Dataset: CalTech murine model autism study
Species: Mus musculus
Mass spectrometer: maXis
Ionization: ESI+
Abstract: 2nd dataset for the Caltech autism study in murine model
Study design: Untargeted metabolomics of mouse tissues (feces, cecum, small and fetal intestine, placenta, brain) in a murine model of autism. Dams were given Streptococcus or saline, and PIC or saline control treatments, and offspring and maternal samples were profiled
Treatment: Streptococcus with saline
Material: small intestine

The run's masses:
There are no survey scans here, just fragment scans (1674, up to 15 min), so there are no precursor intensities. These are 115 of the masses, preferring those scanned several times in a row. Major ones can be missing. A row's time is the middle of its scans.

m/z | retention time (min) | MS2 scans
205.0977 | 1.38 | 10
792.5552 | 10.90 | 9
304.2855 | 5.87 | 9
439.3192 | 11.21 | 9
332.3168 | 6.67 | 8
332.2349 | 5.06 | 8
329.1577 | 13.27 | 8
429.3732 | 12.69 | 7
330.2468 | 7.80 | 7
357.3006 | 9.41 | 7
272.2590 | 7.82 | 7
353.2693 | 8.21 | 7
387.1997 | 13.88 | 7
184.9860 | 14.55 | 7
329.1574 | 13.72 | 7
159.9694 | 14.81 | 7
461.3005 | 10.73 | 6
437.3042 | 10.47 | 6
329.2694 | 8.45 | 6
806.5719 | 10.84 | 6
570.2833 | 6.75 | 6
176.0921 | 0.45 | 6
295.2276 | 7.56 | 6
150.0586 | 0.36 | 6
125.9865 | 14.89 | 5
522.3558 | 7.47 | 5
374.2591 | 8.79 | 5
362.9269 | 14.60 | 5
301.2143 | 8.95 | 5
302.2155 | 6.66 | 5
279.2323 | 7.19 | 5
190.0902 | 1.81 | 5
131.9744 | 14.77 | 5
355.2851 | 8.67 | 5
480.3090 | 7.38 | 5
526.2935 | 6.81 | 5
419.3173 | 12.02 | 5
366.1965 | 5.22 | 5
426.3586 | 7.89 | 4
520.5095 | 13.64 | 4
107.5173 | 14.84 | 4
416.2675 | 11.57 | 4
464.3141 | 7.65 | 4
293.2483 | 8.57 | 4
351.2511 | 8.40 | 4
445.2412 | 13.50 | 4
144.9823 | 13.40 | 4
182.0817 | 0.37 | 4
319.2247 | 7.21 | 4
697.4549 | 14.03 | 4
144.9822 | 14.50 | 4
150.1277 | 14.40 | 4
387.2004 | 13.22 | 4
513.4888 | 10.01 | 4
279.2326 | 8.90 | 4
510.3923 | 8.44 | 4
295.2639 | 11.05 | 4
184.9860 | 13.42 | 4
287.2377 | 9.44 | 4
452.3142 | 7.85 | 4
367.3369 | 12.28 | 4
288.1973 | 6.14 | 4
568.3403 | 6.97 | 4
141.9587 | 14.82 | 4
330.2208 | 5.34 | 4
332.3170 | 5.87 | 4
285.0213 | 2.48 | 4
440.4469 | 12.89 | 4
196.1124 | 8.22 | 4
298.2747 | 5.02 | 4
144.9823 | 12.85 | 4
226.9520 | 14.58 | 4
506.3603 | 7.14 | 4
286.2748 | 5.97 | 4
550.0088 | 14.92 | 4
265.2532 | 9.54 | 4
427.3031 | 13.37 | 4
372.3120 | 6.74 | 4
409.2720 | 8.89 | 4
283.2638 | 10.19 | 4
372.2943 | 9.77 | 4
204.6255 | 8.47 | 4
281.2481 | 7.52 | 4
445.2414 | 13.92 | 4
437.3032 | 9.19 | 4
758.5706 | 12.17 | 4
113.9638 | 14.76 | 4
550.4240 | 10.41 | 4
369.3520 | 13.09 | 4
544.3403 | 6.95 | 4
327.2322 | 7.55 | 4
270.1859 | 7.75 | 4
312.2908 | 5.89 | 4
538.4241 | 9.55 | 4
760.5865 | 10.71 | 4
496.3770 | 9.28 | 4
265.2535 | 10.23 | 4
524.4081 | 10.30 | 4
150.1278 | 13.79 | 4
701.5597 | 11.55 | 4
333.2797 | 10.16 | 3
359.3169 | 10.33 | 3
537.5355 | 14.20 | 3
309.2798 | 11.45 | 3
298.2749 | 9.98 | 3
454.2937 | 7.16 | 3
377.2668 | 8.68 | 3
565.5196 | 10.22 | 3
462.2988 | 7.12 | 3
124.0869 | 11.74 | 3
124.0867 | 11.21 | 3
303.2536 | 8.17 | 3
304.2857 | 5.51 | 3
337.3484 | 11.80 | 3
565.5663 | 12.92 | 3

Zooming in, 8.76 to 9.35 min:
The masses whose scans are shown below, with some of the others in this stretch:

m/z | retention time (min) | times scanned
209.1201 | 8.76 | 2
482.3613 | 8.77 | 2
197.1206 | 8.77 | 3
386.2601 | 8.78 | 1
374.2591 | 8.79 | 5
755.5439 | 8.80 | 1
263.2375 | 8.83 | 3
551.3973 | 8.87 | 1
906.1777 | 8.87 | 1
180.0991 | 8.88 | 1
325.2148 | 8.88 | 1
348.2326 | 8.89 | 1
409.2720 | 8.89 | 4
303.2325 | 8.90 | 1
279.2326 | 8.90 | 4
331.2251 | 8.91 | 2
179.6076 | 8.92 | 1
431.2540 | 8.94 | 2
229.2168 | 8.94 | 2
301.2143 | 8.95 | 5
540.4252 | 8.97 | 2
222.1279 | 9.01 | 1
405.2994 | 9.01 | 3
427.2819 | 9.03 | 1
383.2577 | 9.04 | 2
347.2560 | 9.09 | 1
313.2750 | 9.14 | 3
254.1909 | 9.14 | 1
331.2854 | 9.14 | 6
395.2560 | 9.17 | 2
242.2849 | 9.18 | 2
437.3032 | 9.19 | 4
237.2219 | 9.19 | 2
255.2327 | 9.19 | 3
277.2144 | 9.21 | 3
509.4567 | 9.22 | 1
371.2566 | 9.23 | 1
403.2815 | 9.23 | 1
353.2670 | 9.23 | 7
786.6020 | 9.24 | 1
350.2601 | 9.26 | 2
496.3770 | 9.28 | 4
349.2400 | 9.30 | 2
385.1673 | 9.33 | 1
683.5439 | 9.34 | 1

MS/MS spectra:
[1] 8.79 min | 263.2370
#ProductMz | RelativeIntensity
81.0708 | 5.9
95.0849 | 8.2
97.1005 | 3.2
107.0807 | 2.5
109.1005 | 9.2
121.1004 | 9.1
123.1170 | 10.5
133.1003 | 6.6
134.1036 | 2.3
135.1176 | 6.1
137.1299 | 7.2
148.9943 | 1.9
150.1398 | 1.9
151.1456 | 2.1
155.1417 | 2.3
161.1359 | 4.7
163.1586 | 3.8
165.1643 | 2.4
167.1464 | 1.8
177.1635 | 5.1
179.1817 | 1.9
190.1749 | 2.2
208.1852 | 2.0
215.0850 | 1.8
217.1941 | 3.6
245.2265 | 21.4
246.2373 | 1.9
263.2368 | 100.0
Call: Ion formula C18H31O+; adduct and structure open. Possibly formed in the source. Estimated probability 1.00.
Fragment ions: 81.0708: C6H9+ (C12H22O lost); 95.0849: C7H11+ (C11H20O lost); 97.1005: C7H13+ (C11H18O lost); 109.1005: C8H13+ (C10H18O lost); 121.1004: C9H13+ (C9H18O lost); 123.1170: C9H15+ (C9H16O lost); 133.1003: C10H13+ (C8H18O lost); 135.1176: C10H15+ (C8H16O lost); 165.1643: C12H21+ (C6H10O lost); 177.1635: C13H21+ (C5H10O lost); 217.1941: C16H25+ (C2H6O lost); 245.2265: C18H29+ (H2O lost); 263.2368: precursor

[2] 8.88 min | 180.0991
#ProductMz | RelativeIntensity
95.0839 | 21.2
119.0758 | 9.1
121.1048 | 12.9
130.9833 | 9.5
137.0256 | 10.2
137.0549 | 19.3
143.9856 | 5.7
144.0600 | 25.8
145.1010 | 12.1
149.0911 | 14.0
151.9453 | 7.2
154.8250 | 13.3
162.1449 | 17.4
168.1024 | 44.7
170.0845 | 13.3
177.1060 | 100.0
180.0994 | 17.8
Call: Unassigned.

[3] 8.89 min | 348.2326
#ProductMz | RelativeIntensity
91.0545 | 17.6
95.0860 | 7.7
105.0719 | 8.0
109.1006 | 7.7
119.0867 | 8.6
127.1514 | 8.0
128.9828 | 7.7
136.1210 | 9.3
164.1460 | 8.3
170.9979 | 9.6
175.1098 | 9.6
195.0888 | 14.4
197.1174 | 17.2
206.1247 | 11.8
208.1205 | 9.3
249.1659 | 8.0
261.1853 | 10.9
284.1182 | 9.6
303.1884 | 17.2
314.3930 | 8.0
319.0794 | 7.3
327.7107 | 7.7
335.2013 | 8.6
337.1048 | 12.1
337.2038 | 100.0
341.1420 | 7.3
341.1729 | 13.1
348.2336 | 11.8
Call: Fragments with one fitting formula: 109.1006 C8H13+, 95.0860 C7H11+, 91.0545 C7H7+. Possible markers: 91.0545 (benzyl or tropylium).

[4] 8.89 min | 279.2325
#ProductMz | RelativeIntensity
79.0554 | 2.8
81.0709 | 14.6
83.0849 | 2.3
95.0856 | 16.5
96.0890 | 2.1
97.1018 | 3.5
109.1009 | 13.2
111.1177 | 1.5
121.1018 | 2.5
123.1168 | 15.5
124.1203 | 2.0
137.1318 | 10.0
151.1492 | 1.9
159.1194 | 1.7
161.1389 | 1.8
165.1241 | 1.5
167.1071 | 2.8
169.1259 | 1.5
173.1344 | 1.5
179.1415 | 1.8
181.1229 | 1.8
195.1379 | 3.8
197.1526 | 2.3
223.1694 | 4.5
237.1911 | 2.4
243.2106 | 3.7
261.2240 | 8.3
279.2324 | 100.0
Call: Ion formula C18H31O2+; adduct and structure open. Estimated probability 1.00. Likely class: Fatty Acyls.
Fragment ions: 83.0849: C6H11+ (C12H20O2 lost); 95.0856: C7H11+ (C11H20O2 lost); 97.1018: C7H13+ (C11H18O2 lost); 109.1009: C8H13+ (C10H18O2 lost); 111.1177: C8H15+ (C10H16O2 lost); 121.1018: C9H13+ (C9H18O2 lost); 123.1168: C9H15+ (C9H16O2 lost); 137.1318: C10H17+ (C8H14O2 lost); 167.1071: C10H15O2+ (C8H16 lost); 181.1229: C11H17O2+ (C7H14 lost); 195.1379: C12H19O2+ (C6H12 lost); 197.1526: C12H21O2+ (C6H10 lost); 223.1694: C14H23O2+ (C4H8 lost); 243.2106: C18H27+ (2 H2O lost); 279.2324: precursor

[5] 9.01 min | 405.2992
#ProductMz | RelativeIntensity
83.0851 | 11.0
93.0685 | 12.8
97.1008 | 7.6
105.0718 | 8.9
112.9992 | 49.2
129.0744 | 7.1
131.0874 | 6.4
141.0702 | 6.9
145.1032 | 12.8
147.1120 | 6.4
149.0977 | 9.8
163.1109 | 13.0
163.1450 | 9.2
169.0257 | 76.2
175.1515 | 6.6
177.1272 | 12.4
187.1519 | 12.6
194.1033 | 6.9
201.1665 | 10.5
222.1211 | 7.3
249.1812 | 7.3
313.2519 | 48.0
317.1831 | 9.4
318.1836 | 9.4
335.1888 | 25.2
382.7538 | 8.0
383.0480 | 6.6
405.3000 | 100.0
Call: Fragments with one fitting formula: 141.0702 C11H9+, 97.1008 C7H13+, 83.0851 C6H11+.

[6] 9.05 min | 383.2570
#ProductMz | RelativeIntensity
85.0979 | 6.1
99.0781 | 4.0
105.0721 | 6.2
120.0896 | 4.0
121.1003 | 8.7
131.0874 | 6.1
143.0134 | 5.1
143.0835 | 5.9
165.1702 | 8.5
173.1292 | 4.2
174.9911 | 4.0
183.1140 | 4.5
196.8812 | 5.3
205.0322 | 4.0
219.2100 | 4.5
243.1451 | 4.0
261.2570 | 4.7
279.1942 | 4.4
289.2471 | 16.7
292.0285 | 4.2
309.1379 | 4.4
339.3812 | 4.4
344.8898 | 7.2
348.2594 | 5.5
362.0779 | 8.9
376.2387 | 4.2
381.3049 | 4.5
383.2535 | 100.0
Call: Best ion formula, uncertain: C23H36NaO3+.

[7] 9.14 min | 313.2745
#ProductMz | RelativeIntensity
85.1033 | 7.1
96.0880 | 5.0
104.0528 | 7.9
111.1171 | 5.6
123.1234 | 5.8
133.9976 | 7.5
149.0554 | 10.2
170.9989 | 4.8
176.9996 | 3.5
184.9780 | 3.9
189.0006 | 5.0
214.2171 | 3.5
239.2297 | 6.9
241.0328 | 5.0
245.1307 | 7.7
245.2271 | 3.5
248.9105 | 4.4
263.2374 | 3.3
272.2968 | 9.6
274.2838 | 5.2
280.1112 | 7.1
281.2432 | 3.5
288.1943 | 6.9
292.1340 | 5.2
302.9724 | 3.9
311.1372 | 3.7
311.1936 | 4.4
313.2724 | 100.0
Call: Best ion formula, uncertain: C19H37O3+. A better scan would help confirm this.

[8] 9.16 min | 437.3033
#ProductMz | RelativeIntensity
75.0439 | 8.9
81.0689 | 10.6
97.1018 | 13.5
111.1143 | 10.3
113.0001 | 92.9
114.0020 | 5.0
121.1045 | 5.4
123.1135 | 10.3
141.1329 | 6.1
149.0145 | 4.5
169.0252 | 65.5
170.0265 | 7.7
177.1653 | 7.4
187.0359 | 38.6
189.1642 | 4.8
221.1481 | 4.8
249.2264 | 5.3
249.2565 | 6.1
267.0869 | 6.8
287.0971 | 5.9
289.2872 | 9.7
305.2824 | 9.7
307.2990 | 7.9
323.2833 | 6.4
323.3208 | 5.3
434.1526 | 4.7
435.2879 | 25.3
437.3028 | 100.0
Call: Fragments with one fitting formula: 97.1018 C7H13+, 75.0439 C3H7O2+.

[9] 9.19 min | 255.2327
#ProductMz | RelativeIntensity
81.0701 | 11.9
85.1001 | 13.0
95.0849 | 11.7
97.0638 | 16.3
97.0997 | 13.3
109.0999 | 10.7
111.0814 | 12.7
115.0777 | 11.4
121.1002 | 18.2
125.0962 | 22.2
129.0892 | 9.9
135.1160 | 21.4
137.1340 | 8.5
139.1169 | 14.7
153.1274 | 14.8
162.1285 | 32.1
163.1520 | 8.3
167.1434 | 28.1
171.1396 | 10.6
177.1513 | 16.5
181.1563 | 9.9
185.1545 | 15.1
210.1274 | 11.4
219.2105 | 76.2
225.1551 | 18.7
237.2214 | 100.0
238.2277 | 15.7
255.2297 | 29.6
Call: Ion formula C16H31O2+; adduct and structure open. A better scan would help confirm this. Estimated probability 0.97.
Fragment ions: 81.0701: C6H9+ (C10H22O2 lost); 95.0849: C7H11+ (C9H20O2 lost); 111.0814: C7H11O+ (C9H20O lost); 121.1002: C9H13+; 125.0962: C8H13O+ (C8H18O lost); 135.1160: C10H15+; 153.1274: C10H17O+ (C6H14O lost); 167.1434: C11H19O+ (C5H12O lost); 185.1545: C11H21O2+ (C5H10 lost); 219.2105: C16H27+ (2 H2O lost); 237.2214: C16H29O+ (H2O lost); 255.2297: precursor

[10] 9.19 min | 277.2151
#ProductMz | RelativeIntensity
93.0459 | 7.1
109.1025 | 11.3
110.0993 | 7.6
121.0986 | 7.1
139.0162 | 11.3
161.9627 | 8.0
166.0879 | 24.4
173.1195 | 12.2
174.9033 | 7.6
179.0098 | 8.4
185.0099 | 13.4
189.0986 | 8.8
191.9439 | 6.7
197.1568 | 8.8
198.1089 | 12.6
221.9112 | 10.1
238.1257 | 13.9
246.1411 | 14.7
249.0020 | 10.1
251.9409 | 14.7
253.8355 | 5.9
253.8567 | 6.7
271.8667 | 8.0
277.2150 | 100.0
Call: Best ion formula, uncertain: C16H30NaO2+. Another ion of the same compound would help confirm this. Some main peaks are unassigned, so the spectrum may be mixed.

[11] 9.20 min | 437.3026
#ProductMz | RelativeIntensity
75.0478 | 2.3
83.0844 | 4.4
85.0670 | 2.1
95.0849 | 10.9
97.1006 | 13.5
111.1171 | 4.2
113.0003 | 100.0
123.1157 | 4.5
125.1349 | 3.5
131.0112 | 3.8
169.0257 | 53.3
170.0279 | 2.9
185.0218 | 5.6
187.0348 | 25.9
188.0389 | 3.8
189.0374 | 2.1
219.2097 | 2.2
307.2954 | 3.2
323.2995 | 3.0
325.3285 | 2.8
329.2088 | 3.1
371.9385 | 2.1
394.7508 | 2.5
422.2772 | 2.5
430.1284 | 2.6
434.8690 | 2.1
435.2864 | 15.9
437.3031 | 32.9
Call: Fragments with one fitting formula: 97.1006 C7H13+, 95.0849 C7H11+. Formula candidates: C22H46O6P+, score 0.32.

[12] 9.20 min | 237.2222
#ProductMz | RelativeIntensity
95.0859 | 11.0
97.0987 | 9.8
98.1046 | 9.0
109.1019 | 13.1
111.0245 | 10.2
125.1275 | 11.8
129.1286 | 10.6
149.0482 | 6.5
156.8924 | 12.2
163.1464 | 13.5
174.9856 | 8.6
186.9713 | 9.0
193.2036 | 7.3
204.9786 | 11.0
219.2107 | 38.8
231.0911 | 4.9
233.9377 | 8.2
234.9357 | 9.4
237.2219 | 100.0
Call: Best ion formula, uncertain: C16H29O+.

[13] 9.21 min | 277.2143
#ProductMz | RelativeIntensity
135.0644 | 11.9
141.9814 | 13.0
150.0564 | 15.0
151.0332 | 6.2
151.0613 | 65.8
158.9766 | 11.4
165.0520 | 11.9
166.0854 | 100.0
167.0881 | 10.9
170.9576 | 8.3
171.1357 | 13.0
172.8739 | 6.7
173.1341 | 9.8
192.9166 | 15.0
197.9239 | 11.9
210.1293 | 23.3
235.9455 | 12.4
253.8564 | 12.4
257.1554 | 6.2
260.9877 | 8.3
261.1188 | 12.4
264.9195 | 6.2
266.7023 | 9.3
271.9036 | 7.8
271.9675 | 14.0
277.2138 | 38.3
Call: Ion formula C16H30NaO2+; adduct and structure open. Another ion of the same compound would help confirm this. Some main peaks are unassigned, so the spectrum may be mixed.

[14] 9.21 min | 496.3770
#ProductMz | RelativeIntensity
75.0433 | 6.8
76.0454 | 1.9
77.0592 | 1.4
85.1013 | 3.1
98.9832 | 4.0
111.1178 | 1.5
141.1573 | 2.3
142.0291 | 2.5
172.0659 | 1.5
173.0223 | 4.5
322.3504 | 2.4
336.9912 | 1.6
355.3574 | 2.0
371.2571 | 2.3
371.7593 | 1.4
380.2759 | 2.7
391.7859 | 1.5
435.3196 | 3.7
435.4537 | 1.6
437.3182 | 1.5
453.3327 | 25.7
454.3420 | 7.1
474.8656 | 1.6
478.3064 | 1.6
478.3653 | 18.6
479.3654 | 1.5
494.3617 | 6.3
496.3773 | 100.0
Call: A weak lead: LPE O-20:0, C25H54NO6P, [M+H]+. Estimated probability 0.63.
Fragment ions: 75.0433: C3H7O2+; 77.0592: C3H9O2+; 85.1013: C6H13+; 98.9832: H4O4P+; 111.1178: C8H15+; 355.3574: C23H47O2+ (C2H8NO4P lost); 371.2571: C17H40O6P+ (C8H15N lost); 453.3327: C23H50O6P+ (C2H5N lost); 478.3653: C25H53NO5P+ (H2O lost); 496.3773: precursor

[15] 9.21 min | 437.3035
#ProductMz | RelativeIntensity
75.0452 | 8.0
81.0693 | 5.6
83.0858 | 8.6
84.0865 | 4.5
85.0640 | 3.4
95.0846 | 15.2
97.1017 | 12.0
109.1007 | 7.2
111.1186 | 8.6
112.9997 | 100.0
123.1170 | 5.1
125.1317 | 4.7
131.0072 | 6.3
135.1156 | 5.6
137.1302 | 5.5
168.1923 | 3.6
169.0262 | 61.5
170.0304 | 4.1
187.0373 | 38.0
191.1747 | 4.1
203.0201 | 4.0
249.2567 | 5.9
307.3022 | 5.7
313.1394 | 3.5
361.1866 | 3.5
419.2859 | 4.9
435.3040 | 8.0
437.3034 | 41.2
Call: Formula candidates: C22H46O6P+, score 0.58. If right, neutral C22H45O6P, [M+H]+. If C22H46O6P+: fragment formulas: 249.2567 C18H33+, 187.0373 C4H12O6P+, 169.0262 C4H10O5P+, 125.1317 C9H17+, 123.1170 C9H15+, 112.9997 CH6O4P+, 109.1007 C8H13+, 97.1017 C7H13+, 95.0846 C7H11+, 83.0858 C6H11+, 81.0693 C6H9+.

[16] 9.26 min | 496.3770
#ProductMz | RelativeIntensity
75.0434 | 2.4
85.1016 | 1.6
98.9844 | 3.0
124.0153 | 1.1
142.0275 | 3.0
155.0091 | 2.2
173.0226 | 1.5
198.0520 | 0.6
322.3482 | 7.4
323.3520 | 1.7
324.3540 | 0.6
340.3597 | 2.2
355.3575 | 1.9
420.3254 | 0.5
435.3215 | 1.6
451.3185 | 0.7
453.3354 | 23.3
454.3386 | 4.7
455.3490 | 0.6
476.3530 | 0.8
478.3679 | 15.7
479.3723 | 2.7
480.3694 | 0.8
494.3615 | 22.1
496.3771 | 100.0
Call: A weak lead: LPE O-20:0, C25H54NO6P, [M+H]+.

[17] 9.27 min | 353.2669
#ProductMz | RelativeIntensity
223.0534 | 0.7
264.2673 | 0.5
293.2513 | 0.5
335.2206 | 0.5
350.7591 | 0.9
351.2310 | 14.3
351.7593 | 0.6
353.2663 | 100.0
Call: Ion formula C19H38NaO4+; adduct and structure open. Another ion of the same compound would help confirm this.

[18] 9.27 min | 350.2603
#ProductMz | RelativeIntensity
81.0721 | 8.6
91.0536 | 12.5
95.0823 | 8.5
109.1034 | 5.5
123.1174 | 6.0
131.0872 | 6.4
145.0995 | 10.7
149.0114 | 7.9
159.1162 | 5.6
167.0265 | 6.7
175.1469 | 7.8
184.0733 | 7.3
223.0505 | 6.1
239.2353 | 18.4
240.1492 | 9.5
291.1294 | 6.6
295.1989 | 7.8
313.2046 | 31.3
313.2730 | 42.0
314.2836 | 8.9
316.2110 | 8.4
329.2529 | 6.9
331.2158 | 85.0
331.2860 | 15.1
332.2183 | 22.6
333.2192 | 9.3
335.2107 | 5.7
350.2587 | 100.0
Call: Losses from the precursor: HCl to 314.2836. Fragments with one fitting formula: 159.1162 C12H15+, 123.1174 C9H15+, 91.0536 C7H7+.

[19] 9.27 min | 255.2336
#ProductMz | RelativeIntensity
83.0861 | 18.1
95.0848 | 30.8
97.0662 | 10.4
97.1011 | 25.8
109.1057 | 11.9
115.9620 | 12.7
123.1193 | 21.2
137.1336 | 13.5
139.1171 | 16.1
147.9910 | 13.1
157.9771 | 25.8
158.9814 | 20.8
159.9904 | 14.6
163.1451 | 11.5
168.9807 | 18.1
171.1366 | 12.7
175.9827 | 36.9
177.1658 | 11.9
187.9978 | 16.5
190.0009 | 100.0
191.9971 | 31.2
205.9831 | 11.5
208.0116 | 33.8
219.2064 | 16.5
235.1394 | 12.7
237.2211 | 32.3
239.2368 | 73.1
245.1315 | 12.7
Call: Best ion formula, uncertain: C16H31O2+. A better scan would help confirm this. Some main peaks are unassigned, so the spectrum may be mixed.

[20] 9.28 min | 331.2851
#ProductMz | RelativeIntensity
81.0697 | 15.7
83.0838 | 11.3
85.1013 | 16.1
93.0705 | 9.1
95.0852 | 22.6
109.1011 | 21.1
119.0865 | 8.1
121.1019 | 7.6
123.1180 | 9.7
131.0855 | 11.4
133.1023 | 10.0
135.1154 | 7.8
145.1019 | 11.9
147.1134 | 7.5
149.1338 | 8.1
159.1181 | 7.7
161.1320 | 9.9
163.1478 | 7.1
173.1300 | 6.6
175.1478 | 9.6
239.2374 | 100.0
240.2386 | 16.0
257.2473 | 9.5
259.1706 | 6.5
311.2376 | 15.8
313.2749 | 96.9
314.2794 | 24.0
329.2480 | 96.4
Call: A weak lead: MG 16:0, C19H38O4, [M+H]+. Estimated probability 0.65.
Fragment ions: 81.0697: C6H9+; 85.1013: C6H13+; 93.0705: C7H9+; 95.0852: C7H11+; 109.1011: C8H13+; 119.0865: C9H11+; 121.1019: C9H13+; 131.0855: C10H11+; 145.1019: C11H13+; 161.1320: C12H17+; 163.1478: C12H19+; 175.1478: C13H19+; 239.2374: C16H31O+ (C3H8O3 lost); 257.2473: C16H33O2+ (C3H6O2 lost); 313.2749: C19H37O3+ (H2O lost)

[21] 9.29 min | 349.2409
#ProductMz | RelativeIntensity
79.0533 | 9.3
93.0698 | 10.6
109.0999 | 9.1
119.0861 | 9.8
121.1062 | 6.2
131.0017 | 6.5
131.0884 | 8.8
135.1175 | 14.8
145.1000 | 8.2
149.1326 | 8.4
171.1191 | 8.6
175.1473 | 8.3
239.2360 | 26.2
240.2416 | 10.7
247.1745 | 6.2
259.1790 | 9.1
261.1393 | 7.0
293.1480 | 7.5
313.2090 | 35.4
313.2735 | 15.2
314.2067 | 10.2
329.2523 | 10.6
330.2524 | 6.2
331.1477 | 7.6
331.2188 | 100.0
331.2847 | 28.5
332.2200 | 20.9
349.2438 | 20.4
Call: Fragments with one fitting formula: 149.1326 C11H17+, 135.1175 C10H15+, 119.0861 C9H11+, 93.0698 C7H9+.

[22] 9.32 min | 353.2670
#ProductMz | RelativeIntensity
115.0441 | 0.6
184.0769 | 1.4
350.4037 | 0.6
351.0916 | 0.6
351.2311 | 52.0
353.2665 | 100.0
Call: Ion formula C19H38NaO4+; adduct and structure open. Another ion of the same compound would help confirm this.

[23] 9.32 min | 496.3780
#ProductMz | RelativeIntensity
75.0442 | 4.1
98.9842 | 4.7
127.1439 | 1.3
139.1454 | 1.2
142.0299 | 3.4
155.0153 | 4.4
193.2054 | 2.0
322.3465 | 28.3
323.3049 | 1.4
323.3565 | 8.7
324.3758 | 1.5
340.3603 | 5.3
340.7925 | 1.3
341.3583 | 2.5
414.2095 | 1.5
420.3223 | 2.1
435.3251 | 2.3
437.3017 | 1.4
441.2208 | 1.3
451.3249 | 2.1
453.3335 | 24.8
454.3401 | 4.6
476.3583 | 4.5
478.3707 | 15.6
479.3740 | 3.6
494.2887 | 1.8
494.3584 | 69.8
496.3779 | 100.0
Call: Ion formula C25H55NO6P+; adduct and structure open.

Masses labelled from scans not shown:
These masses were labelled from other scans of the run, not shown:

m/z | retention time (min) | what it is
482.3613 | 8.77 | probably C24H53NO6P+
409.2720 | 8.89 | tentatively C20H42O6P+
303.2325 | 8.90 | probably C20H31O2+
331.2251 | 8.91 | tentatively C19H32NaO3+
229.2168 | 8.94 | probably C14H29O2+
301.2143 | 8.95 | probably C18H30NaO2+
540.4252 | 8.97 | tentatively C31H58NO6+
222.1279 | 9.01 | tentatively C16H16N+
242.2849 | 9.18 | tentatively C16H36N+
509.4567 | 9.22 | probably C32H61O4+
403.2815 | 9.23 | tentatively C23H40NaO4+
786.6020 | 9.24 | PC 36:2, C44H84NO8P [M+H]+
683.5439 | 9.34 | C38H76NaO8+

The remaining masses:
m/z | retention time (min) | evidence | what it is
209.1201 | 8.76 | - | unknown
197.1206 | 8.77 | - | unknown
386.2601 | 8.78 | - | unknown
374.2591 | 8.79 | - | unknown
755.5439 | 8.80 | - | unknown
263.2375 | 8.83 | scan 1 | C18H31O+
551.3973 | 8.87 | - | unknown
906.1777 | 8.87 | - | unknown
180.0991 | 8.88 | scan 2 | unknown
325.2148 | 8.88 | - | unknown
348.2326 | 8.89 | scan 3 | unknown
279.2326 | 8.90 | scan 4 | C18H31O2+
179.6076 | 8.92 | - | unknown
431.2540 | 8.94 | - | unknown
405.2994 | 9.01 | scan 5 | unknown
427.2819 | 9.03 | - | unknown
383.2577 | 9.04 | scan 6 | tentatively C23H36NaO3+
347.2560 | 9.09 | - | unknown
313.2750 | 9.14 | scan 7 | tentatively C19H37O3+
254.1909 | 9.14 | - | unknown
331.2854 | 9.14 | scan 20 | tentatively MG 16:0, C19H38O4 [M+H]+
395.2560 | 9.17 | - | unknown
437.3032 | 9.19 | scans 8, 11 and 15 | unknown
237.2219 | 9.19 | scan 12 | tentatively C16H29O+
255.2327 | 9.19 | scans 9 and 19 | probably C16H31O2+
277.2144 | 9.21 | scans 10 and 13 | tentatively C16H30NaO2+ (the spectrum may be mixed)
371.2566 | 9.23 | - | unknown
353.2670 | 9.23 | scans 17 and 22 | probably C19H38NaO4+
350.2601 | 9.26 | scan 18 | unknown
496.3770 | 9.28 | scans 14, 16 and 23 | tentatively LPE O-20:0, C25H54NO6P [M+H]+
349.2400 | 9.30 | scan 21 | unknown
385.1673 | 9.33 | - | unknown